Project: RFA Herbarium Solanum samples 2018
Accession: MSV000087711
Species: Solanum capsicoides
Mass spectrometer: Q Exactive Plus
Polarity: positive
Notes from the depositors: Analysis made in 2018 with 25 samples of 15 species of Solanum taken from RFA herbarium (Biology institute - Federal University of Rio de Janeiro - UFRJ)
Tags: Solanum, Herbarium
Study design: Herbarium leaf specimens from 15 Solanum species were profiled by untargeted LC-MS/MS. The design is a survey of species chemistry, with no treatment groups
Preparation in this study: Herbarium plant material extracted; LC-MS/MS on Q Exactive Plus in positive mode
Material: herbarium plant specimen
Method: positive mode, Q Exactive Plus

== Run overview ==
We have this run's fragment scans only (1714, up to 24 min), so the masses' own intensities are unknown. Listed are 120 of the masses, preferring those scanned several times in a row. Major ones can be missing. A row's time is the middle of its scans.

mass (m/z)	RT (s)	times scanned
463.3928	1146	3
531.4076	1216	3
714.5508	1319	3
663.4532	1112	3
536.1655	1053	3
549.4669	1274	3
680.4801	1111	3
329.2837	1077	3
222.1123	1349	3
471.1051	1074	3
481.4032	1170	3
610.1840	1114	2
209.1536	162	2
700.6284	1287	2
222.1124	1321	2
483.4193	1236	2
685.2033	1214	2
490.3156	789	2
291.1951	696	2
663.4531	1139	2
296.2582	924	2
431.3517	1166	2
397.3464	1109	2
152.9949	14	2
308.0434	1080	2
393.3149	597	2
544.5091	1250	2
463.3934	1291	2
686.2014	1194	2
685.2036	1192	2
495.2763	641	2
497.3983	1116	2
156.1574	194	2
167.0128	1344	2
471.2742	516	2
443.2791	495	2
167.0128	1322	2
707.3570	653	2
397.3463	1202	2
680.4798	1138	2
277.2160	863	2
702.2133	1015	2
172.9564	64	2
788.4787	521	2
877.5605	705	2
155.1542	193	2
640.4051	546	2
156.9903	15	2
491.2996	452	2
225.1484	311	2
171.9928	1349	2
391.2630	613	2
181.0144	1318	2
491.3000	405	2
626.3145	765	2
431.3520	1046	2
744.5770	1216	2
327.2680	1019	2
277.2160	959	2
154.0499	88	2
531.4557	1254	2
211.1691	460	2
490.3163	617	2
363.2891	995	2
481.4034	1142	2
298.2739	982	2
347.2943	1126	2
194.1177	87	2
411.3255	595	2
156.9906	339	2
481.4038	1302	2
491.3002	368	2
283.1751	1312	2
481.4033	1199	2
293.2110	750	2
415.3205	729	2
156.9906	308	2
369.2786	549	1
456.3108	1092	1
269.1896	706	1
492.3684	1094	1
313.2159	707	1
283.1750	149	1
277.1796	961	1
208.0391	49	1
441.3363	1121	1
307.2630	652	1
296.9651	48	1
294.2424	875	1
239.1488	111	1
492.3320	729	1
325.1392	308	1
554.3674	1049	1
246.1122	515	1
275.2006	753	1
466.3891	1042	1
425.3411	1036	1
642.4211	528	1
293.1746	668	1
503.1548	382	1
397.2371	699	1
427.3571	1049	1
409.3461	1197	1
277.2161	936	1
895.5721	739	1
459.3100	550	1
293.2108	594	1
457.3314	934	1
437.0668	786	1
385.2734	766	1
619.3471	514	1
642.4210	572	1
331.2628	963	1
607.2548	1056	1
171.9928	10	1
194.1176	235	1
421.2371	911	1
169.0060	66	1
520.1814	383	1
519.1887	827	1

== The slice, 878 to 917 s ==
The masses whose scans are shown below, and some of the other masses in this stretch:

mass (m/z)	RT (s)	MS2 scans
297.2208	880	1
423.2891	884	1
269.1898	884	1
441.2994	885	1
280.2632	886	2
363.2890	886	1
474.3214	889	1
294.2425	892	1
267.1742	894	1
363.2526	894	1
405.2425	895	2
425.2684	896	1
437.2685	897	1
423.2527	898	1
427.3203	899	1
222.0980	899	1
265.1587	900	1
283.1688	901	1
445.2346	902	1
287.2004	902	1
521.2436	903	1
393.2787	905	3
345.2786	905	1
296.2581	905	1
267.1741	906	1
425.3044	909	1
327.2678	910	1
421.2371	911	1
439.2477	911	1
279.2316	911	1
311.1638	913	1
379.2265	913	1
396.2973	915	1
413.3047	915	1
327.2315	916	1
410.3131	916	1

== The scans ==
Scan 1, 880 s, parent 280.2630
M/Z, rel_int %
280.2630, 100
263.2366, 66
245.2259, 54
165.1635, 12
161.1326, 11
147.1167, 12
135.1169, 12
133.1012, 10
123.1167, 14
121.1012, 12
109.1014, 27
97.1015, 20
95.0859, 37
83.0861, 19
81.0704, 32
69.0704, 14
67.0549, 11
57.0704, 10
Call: The ion is C18H34NO+. Estimated probability 1.00.
Peak formulas, by exact mass:
- m/z 280.2630 precursor
- m/z 263.2366 C18H31O+ loss of NH3
- m/z 245.2259 C18H29+ loss of H2O + NH3
- m/z 165.1635 C12H21+
- m/z 147.1167 C11H15+
- m/z 135.1169 C10H15+
- m/z 133.1012 C10H13+
- m/z 123.1167 C9H15+
- m/z 109.1014 C8H13+
- m/z 97.1015 C7H13+
- m/z 95.0859 C7H11+
- m/z 83.0861 C6H11+
- m/z 81.0704 C6H9+
- m/z 69.0704 C5H9+
- m/z 67.0549 C5H7+
- m/z 57.0704 C4H9+

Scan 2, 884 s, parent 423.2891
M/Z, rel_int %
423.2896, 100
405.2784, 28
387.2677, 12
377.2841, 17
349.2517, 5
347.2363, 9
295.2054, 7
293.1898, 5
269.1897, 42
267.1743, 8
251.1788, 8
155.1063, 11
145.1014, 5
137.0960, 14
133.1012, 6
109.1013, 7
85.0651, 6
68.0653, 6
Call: The ion is C28H39O3+. Estimated probability 0.99. Likely class: Steroids and steroid derivatives.
Peak formulas, by exact mass:
- m/z 423.2896 precursor
- m/z 405.2784 C28H37O2+ loss of H2O
- m/z 387.2677 C28H35O+ loss of 2 H2O
- m/z 377.2841 C27H37O+ loss of CH2O2
- m/z 349.2517 C25H33O+ loss of C3H6O2
- m/z 347.2363 C25H31O+ loss of C3H8O2
- m/z 295.2054 C21H27O+
- m/z 293.1898 C21H25O+
- m/z 269.1897 C19H25O+
- m/z 267.1743 C19H23O+
- m/z 251.1788 C19H23+
- m/z 155.1063 C9H15O2+
- m/z 145.1014 C11H13+
- m/z 137.0960 C9H13O+
- m/z 133.1012 C10H13+
- m/z 109.1013 C8H13+
- m/z 85.0651 C5H9O+

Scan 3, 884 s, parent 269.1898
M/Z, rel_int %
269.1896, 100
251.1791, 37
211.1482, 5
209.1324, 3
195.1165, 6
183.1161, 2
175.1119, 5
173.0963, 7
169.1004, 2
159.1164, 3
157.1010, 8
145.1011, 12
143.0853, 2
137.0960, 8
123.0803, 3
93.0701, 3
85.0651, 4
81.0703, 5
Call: The ion is C19H25O+. Estimated probability 1.00.
Peak formulas, by exact mass:
- m/z 269.1896 precursor
- m/z 251.1791 C19H23+ loss of H2O
- m/z 211.1482 C16H19+ loss of C3H6O
- m/z 209.1324 C16H17+ loss of C3H8O
- m/z 195.1165 C15H15+ loss of C4H10O
- m/z 183.1161 C14H15+ loss of C5H10O
- m/z 175.1119 C12H15O+ loss of C7H10
- m/z 173.0963 C12H13O+ loss of C7H12
- m/z 169.1004 C13H13+
- m/z 159.1164 C12H15+
- m/z 157.1010 C12H13+
- m/z 145.1011 C11H13+
- m/z 143.0853 C11H11+
- m/z 137.0960 C9H13O+
- m/z 123.0803 C8H11O+
- m/z 93.0701 C7H9+
- m/z 85.0651 C5H9O+
- m/z 81.0703 C6H9+

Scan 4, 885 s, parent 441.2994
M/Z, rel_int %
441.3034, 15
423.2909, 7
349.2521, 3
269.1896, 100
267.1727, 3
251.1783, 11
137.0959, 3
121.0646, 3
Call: The ion is C28H41O4+. Estimated probability 1.00. Likely class: Steroids and steroid derivatives.
Peak formulas, by exact mass:
- m/z 441.3034 precursor
- m/z 269.1896 C19H25O+

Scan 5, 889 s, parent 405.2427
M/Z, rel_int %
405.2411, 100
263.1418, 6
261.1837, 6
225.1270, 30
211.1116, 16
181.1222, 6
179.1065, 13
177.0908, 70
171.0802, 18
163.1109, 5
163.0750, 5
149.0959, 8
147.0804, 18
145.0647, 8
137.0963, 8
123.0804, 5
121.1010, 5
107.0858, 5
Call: Tentative composition C27H33O3+. This scan alone may not settle the call. Estimated probability 0.76.
Peak formulas, by exact mass:
- m/z 405.2411 precursor
- m/z 225.1270 C16H17O+
- m/z 211.1116 C15H15O+
- m/z 181.1222 C11H17O2+
- m/z 179.1065 C11H15O2+
- m/z 177.0908 C11H13O2+
- m/z 171.0802 C12H11O+
- m/z 163.1109 C11H15O+
- m/z 163.0750 C10H11O2+
- m/z 149.0959 C10H13O+
- m/z 147.0804 C10H11O+
- m/z 145.0647 C10H9O+
- m/z 137.0963 C9H13O+
- m/z 123.0804 C8H11O+
- m/z 107.0858 C8H11+

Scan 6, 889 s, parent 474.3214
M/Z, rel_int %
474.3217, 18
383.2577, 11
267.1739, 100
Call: C28H44NO5+; most likely C28H40O5 as [M+NH4]+. No structure assigned. Estimated probability 0.98. Likely class: Steroids and steroid derivatives.
Peak formulas, by exact mass:
- m/z 474.3217 precursor
- m/z 383.2577 C25H35O3+ loss of C3H9NO2
- m/z 267.1739 C19H23O+

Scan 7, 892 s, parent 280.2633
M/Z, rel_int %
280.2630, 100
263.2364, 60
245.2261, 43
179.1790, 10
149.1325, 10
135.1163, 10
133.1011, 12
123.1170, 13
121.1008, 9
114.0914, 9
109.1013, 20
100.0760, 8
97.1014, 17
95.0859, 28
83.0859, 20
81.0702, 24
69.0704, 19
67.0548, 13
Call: The ion is C18H34NO+. Estimated probability 1.00.
Peak formulas, by exact mass:
- m/z 280.2630 precursor
- m/z 263.2364 C18H31O+ loss of NH3
- m/z 245.2261 C18H29+ loss of H2O + NH3
- m/z 179.1790 C13H23+
- m/z 149.1325 C11H17+
- m/z 135.1163 C10H15+
- m/z 133.1011 C10H13+
- m/z 123.1170 C9H15+
- m/z 114.0914 C6H12NO+
- m/z 109.1013 C8H13+
- m/z 100.0760 C5H10NO+
- m/z 97.1014 C7H13+
- m/z 95.0859 C7H11+
- m/z 83.0859 C6H11+
- m/z 81.0702 C6H9+
- m/z 69.0704 C5H9+
- m/z 67.0548 C5H7+

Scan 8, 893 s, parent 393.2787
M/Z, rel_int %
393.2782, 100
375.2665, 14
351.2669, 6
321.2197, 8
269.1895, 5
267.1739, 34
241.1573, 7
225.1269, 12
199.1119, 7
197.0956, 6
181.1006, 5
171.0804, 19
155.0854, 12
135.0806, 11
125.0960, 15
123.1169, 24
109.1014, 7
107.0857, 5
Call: The ion is C27H37O2+. Estimated probability 0.98.
Peak formulas, by exact mass:
- m/z 393.2782 precursor
- m/z 269.1895 C19H25O+
- m/z 267.1739 C19H23O+
- m/z 225.1269 C16H17O+
- m/z 199.1119 C14H15O+
- m/z 197.0956 C14H13O+
- m/z 181.1006 C14H13+
- m/z 171.0804 C12H11O+
- m/z 155.0854 C12H11+
- m/z 135.0806 C9H11O+
- m/z 125.0960 C8H13O+
- m/z 123.1169 C9H15+
- m/z 109.1014 C8H13+
- m/z 107.0857 C8H11+

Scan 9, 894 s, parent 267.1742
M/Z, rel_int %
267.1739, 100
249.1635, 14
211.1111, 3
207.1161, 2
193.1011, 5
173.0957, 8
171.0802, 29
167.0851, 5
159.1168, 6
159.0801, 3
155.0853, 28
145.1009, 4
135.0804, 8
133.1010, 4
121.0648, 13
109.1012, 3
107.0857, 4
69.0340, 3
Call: The ion is C19H23O+. Estimated probability 1.00.
Peak formulas, by exact mass:
- m/z 267.1739 precursor
- m/z 249.1635 C19H21+ loss of H2O
- m/z 211.1111 C15H15O+ loss of C4H8
- m/z 207.1161 C16H15+ loss of C3H8O
- m/z 193.1011 C15H13+ loss of C4H10O
- m/z 173.0957 C12H13O+ loss of C7H10
- m/z 171.0802 C12H11O+ loss of C7H12
- m/z 167.0851 C13H11+
- m/z 159.1168 C12H15+
- m/z 159.0801 C11H11O+
- m/z 155.0853 C12H11+
- m/z 145.1009 C11H13+
- m/z 135.0804 C9H11O+
- m/z 133.1010 C10H13+
- m/z 121.0648 C8H9O+
- m/z 109.1012 C8H13+
- m/z 107.0857 C8H11+
- m/z 69.0340 C4H5O+

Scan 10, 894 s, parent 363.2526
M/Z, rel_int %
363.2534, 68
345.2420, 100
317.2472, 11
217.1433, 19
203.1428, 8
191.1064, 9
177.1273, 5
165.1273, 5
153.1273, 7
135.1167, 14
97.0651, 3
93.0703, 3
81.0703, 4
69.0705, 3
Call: The ion is C22H35O4+. Estimated probability 1.00. Likely class: Organooxygen compounds.
Peak formulas, by exact mass:
- m/z 363.2534 precursor
- m/z 345.2420 C22H33O3+ loss of H2O
- m/z 317.2472 C21H33O2+ loss of CH2O2
- m/z 217.1433 C11H21O4+
- m/z 203.1428 C14H19O+
- m/z 191.1064 C12H15O2+
- m/z 177.1273 C12H17O+
- m/z 165.1273 C11H17O+
- m/z 153.1273 C10H17O+
- m/z 135.1167 C10H15+

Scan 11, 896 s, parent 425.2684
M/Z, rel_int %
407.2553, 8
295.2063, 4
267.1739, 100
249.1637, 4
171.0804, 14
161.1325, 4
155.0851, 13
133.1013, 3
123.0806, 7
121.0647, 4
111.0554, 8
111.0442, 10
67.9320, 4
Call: The ion is C27H37O4+. Estimated probability 0.94.
Peak formulas, by exact mass:
- m/z 295.2063 C21H27O+
- m/z 267.1739 C19H23O+
- m/z 171.0804 C12H11O+
- m/z 155.0851 C12H11+
- m/z 123.0806 C8H11O+
- m/z 121.0647 C8H9O+
- m/z 111.0442 C6H7O2+

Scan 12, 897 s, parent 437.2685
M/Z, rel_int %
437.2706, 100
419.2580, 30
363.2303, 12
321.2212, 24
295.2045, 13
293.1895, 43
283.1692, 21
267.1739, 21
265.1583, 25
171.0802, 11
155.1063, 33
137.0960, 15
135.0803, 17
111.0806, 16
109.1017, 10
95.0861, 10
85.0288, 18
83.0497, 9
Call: The ion is C28H37O4+. Estimated probability 0.98.
Peak formulas, by exact mass:
- m/z 437.2706 precursor
- m/z 419.2580 C28H35O3+ loss of H2O
- m/z 321.2212 C23H29O+
- m/z 293.1895 C21H25O+
- m/z 283.1692 C19H23O2+
- m/z 267.1739 C19H23O+
- m/z 265.1583 C19H21O+
- m/z 171.0802 C12H11O+
- m/z 155.1063 C9H15O2+
- m/z 137.0960 C9H13O+
- m/z 135.0803 C9H11O+
- m/z 111.0806 C7H11O+
- m/z 109.1017 C8H13+
- m/z 95.0861 C7H11+
- m/z 85.0288 C4H5O2+
- m/z 83.0497 C5H7O+

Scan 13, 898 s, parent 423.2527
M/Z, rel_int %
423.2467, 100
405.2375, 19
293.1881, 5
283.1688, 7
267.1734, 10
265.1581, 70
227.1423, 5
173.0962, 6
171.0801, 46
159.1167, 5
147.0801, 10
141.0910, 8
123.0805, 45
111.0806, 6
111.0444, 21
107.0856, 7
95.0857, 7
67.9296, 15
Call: Ranked ion formulas (unconfirmed): C27H35O4+, score 0.77. Under C27H35O4+: fragments: 283.1688 C19H23O2+, 267.1734 C19H23O+, 265.1581 C19H21O+, 227.1423 C16H19O+, 173.0962 C12H13O+, 171.0801 C12H11O+, 159.1167 C12H15+, 147.0801 C10H11O+, 141.0910 C8H13O2+, 123.0805 C8H11O+, 111.0806 C7H11O+, 111.0444 C6H7O2+, 107.0856 C8H11+, 95.0857 C7H11+. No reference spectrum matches.

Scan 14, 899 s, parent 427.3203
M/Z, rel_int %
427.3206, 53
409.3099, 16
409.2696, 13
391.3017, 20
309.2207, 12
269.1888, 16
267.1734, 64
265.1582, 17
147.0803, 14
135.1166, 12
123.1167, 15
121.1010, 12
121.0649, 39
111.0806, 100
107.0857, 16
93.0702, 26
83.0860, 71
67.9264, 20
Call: The ion is C28H43O3+. Estimated probability 1.00. Likely class: Steroids and steroid derivatives.
Peak formulas, by exact mass:
- m/z 427.3206 precursor
- m/z 409.3099 C28H41O2+ loss of H2O
- m/z 309.2207 C22H29O+
- m/z 267.1734 C19H23O+
- m/z 147.0803 C10H11O+
- m/z 135.1166 C10H15+
- m/z 123.1167 C9H15+
- m/z 121.0649 C8H9O+
- m/z 111.0806 C7H11O+
- m/z 107.0857 C8H11+
- m/z 93.0702 C7H9+
- m/z 83.0860 C6H11+

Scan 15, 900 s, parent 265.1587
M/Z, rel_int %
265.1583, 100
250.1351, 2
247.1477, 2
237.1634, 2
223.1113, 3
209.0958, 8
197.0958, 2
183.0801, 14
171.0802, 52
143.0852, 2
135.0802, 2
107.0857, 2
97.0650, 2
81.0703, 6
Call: The ion is C19H21O+. Estimated probability 1.00.
Peak formulas, by exact mass:
- m/z 265.1583 precursor
- m/z 247.1477 C19H19+ loss of H2O
- m/z 223.1113 C16H15O+ loss of C3H6
- m/z 209.0958 C15H13O+ loss of C4H8
- m/z 183.0801 C13H11O+ loss of C6H10
- m/z 171.0802 C12H11O+ loss of C7H10
- m/z 107.0857 C8H11+
- m/z 97.0650 C6H9O+
- m/z 81.0703 C6H9+

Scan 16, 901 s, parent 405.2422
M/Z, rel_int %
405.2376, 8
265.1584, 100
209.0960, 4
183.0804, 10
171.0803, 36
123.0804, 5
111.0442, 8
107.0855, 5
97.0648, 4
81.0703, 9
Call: Tentative composition C27H33O3+. Estimated probability 0.79.
Peak formulas, by exact mass:
- m/z 405.2376 precursor
- m/z 265.1584 C19H21O+
- m/z 183.0804 C13H11O+
- m/z 171.0803 C12H11O+
- m/z 123.0804 C8H11O+
- m/z 111.0442 C6H7O2+
- m/z 107.0855 C8H11+
- m/z 81.0703 C6H9+

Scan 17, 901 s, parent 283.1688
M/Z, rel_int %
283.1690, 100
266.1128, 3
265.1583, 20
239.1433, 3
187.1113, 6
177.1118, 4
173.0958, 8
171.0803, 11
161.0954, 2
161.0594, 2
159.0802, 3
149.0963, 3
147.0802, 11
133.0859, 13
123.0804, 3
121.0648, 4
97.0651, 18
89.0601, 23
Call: Tentatively Androsta-1, 4, 6-triene-3, 17-dione, CC12C=CC(=O)C=C1C=CC1C2CCC2(C)C(=O)CCC12 or a related isomer (C19H22O2, [M+H]+). Estimated probability 0.64.
Peak formulas, by exact mass:
- m/z 283.1690 precursor
- m/z 265.1583 C19H21O+ loss of H2O
- m/z 239.1433 C17H19O+ loss of C2H4O
- m/z 187.1113 C13H15O+ loss of C6H8O
- m/z 173.0958 C12H13O+
- m/z 171.0803 C12H11O+
- m/z 161.0954 C11H13O+
- m/z 161.0594 C10H9O2+
- m/z 159.0802 C11H11O+
- m/z 149.0963 C10H13O+
- m/z 147.0802 C10H11O+
- m/z 123.0804 C8H11O+
- m/z 121.0648 C8H9O+
- m/z 97.0651 C6H9O+
Possible structures for C19H22O2 [M+H]+ (probability):
- Androsta-1, 4, 6-triene-3, 17-dione, CC12C=CC(=O)C=C1C=CC1C2CCC2(C)C(=O)CCC12, p=13%
- 3-Hydroxy-1-methylestra-1,3,5(10),6-tetraen-17-one, Cc1cc(O)cc2c1C1CCC3(C)C(=O)CCC3C1C=C2, p=4%
- none of these, p=83%

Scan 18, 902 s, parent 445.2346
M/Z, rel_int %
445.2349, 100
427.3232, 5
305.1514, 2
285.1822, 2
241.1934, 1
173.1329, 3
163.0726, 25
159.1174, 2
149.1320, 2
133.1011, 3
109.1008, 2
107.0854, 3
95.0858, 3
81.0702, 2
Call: The ion is C27H34NaO4+. Estimated probability 0.92. Likely class: Steroids and steroid derivatives. This ion alone may not settle the call.
Peak formulas, by exact mass:
- m/z 445.2349 precursor
- m/z 305.1514 C19H22NaO2+
- m/z 285.1822 C17H26NaO2+
- m/z 173.1329 C13H17+
- m/z 163.0726 C8H12NaO2+
- m/z 159.1174 C12H15+
- m/z 149.1320 C11H17+
- m/z 133.1011 C10H13+
- m/z 109.1008 C8H13+
- m/z 107.0854 C8H11+
- m/z 95.0858 C7H11+
- m/z 81.0702 C6H9+

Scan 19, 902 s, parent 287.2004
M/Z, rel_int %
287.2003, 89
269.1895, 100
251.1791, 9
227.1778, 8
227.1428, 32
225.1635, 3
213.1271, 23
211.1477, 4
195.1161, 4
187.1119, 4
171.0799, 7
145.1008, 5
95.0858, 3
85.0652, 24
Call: C19H27O2+; most likely C19H26O2 as [M+H]+. No structure assigned. Estimated probability 0.87.
Peak formulas, by exact mass:
- m/z 287.2003 precursor
- m/z 269.1895 C19H25O+ loss of H2O
- m/z 251.1791 C19H23+ loss of 2 H2O
- m/z 227.1428 C16H19O+ loss of C3H8O
- m/z 213.1271 C15H17O+ loss of C4H10O
- m/z 211.1477 C16H19+ loss of C3H8O2
- m/z 187.1119 C13H15O+
- m/z 171.0799 C12H11O+
- m/z 145.1008 C11H13+
- m/z 85.0652 C5H9O+
Possible structures for C19H26O2 [M+H]+ (probability):
- 19-Nor-4-hydroxyabieta-8,11,13-trien-7-one, CC(C)c1ccc2c(c1)C(=O)CC1C(C)(O)CCCC21C, p=15%
- none of these, p=85%

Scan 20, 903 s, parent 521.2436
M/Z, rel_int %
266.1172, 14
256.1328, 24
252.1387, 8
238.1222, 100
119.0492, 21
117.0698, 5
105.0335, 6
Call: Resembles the [M+H]+ spectrum of Asperphenamate (O=C(NC(COC(=O)C(Cc1ccccc1)NC(=O)c1ccccc1)Cc1ccccc1)c1ccccc1, m/z 507.2278); the precursor differs by +CH2. Likely C33H32N2O4, observed as [M+H]+. Suggests one more CH2 (methylated form or homolog). The link is tentative.
Peak formulas, by exact mass:
- m/z 266.1172 C17H16NO2+
- m/z 256.1328 C16H18NO2+
- m/z 252.1387 C17H18NO+
- m/z 238.1222 C16H16NO+
- m/z 119.0492 C8H7O+
- m/z 117.0698 C9H9+
- m/z 105.0335 C7H5O+

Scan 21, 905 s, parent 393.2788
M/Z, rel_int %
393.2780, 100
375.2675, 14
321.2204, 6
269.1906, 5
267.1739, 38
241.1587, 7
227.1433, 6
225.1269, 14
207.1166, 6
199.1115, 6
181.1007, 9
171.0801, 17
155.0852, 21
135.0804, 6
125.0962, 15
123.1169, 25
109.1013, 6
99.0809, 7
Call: The ion is C27H37O2+. Estimated probability 0.98.
Peak formulas, by exact mass:
- m/z 393.2780 precursor
- m/z 375.2675 C27H35O+ loss of H2O
- m/z 321.2204 C23H29O+ loss of C4H8O
- m/z 269.1906 C19H25O+
- m/z 267.1739 C19H23O+
- m/z 241.1587 C17H21O+
- m/z 227.1433 C16H19O+
- m/z 225.1269 C16H17O+
- m/z 207.1166 C16H15+
- m/z 199.1115 C14H15O+
- m/z 181.1007 C14H13+
- m/z 171.0801 C12H11O+
- m/z 155.0852 C12H11+
- m/z 135.0804 C9H11O+
- m/z 125.0962 C8H13O+
- m/z 123.1169 C9H15+
- m/z 109.1013 C8H13+
- m/z 99.0809 C6H11O+

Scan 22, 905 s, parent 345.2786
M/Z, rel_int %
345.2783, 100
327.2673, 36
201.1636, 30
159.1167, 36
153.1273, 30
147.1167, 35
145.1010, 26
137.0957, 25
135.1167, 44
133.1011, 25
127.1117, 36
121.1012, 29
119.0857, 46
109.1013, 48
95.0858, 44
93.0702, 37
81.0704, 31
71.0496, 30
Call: The ion is C23H37O2+. Estimated probability 0.98.
Peak formulas, by exact mass:
- m/z 345.2783 precursor
- m/z 327.2673 C23H35O+ loss of H2O
- m/z 201.1636 C15H21+
- m/z 159.1167 C12H15+
- m/z 153.1273 C10H17O+
- m/z 147.1167 C11H15+
- m/z 145.1010 C11H13+
- m/z 137.0957 C9H13O+
- m/z 135.1167 C10H15+
- m/z 133.1011 C10H13+
- m/z 127.1117 C8H15O+
- m/z 119.0857 C9H11+
- m/z 109.1013 C8H13+
- m/z 95.0858 C7H11+
- m/z 93.0702 C7H9+
- m/z 81.0704 C6H9+
- m/z 71.0496 C4H7O+

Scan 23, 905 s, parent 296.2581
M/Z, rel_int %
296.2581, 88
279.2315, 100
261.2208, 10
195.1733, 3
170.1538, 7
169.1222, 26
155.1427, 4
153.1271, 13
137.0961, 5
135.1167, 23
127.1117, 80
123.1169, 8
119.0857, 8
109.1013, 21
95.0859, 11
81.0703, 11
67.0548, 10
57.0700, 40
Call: The ion is C18H34NO2+. Estimated probability 0.99.
Peak formulas, by exact mass:
- m/z 296.2581 precursor
- m/z 279.2315 C18H31O2+ loss of NH3
- m/z 261.2208 C18H29O+ loss of H2O + NH3
- m/z 170.1538 C10H20NO+
- m/z 169.1222 C10H17O2+
- m/z 155.1427 C10H19O+
- m/z 153.1271 C10H17O+
- m/z 137.0961 C9H13O+
- m/z 135.1167 C10H15+
- m/z 127.1117 C8H15O+
- m/z 123.1169 C9H15+
- m/z 119.0857 C9H11+
- m/z 109.1013 C8H13+
- m/z 95.0859 C7H11+
- m/z 81.0703 C6H9+
- m/z 67.0548 C5H7+
- m/z 57.0700 C4H9+

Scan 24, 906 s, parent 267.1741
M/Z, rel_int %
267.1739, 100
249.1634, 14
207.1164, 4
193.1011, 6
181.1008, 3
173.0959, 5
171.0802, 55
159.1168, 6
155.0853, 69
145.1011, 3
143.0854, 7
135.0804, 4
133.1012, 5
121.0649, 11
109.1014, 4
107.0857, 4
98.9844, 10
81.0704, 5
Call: The ion is C19H23O+. Estimated probability 1.00. Likely class: Steroids and steroid derivatives.
Peak formulas, by exact mass:
- m/z 267.1739 precursor
- m/z 249.1634 C19H21+ loss of H2O
- m/z 207.1164 C16H15+ loss of C3H8O
- m/z 193.1011 C15H13+ loss of C4H10O
- m/z 181.1008 C14H13+ loss of C5H10O
- m/z 173.0959 C12H13O+ loss of C7H10
- m/z 171.0802 C12H11O+ loss of C7H12
- m/z 159.1168 C12H15+
- m/z 155.0853 C12H11+
- m/z 145.1011 C11H13+
- m/z 143.0854 C11H11+
- m/z 135.0804 C9H11O+
- m/z 133.1012 C10H13+
- m/z 121.0649 C8H9O+
- m/z 109.1014 C8H13+
- m/z 107.0857 C8H11+
- m/z 81.0704 C6H9+

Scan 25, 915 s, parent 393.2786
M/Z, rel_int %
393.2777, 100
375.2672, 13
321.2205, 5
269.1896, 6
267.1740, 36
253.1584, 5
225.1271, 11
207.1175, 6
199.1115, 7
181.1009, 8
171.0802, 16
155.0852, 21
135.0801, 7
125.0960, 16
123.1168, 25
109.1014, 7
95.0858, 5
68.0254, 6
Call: The ion is C27H37O2+. Estimated probability 0.98.
Peak formulas, by exact mass:
- m/z 393.2777 precursor
- m/z 375.2672 C27H35O+ loss of H2O
- m/z 321.2205 C23H29O+ loss of C4H8O
- m/z 269.1896 C19H25O+
- m/z 267.1740 C19H23O+
- m/z 253.1584 C18H21O+
- m/z 225.1271 C16H17O+
- m/z 207.1175 C16H15+
- m/z 199.1115 C14H15O+
- m/z 181.1009 C14H13+
- m/z 171.0802 C12H11O+
- m/z 155.0852 C12H11+
- m/z 135.0801 C9H11O+
- m/z 125.0960 C8H13O+
- m/z 123.1168 C9H15+
- m/z 109.1014 C8H13+
- m/z 95.0858 C7H11+

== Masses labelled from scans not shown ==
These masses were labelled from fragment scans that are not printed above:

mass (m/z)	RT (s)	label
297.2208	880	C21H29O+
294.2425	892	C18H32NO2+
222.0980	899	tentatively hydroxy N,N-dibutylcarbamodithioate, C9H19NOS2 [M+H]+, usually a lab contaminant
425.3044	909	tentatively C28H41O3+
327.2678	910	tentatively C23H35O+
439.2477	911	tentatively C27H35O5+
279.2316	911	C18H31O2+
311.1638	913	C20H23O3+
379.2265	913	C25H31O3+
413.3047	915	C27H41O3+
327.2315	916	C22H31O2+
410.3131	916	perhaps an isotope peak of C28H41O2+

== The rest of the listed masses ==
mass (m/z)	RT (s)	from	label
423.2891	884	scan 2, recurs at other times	C28H39O3+ (perhaps background, or a peak's tail)
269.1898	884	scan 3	C19H25O+
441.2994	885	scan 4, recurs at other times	C28H41O4+ (perhaps background, or a peak's tail)
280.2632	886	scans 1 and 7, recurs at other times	C18H34NO+ (perhaps background, or a peak's tail)
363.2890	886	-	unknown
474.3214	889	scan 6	probably C28H40O5 [M+NH4]+
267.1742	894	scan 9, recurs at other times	C19H23O+ (perhaps background, or a peak's tail)
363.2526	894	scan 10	C22H35O4+
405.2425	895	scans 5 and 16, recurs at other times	tentatively C27H33O3+ (perhaps background, or a peak's tail)
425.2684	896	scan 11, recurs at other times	C27H37O4+ (perhaps background, or a peak's tail)
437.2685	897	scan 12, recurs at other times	C28H37O4+ (perhaps background, or a peak's tail)
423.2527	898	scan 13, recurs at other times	unknown (perhaps background, or a peak's tail)
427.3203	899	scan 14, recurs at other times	C28H43O3+ (perhaps background, or a peak's tail)
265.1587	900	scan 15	C19H21O+
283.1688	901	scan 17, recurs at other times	tentatively Androsta-1, 4, 6-triene-3, 17-dione or an isomer, C19H22O2 [M+H]+ (perhaps background, or a peak's tail)
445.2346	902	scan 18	probably C27H34NaO4+
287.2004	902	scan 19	probably C19H26O2 [M+H]+
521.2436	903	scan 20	probably C33H32N2O4 [M+H]+
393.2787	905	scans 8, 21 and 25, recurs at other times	C27H37O2+ (perhaps background, or a peak's tail)
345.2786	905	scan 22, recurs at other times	C23H37O2+ (perhaps background, or a peak's tail)
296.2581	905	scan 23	C18H34NO2+
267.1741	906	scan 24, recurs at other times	C19H23O+ (perhaps background, or a peak's tail)
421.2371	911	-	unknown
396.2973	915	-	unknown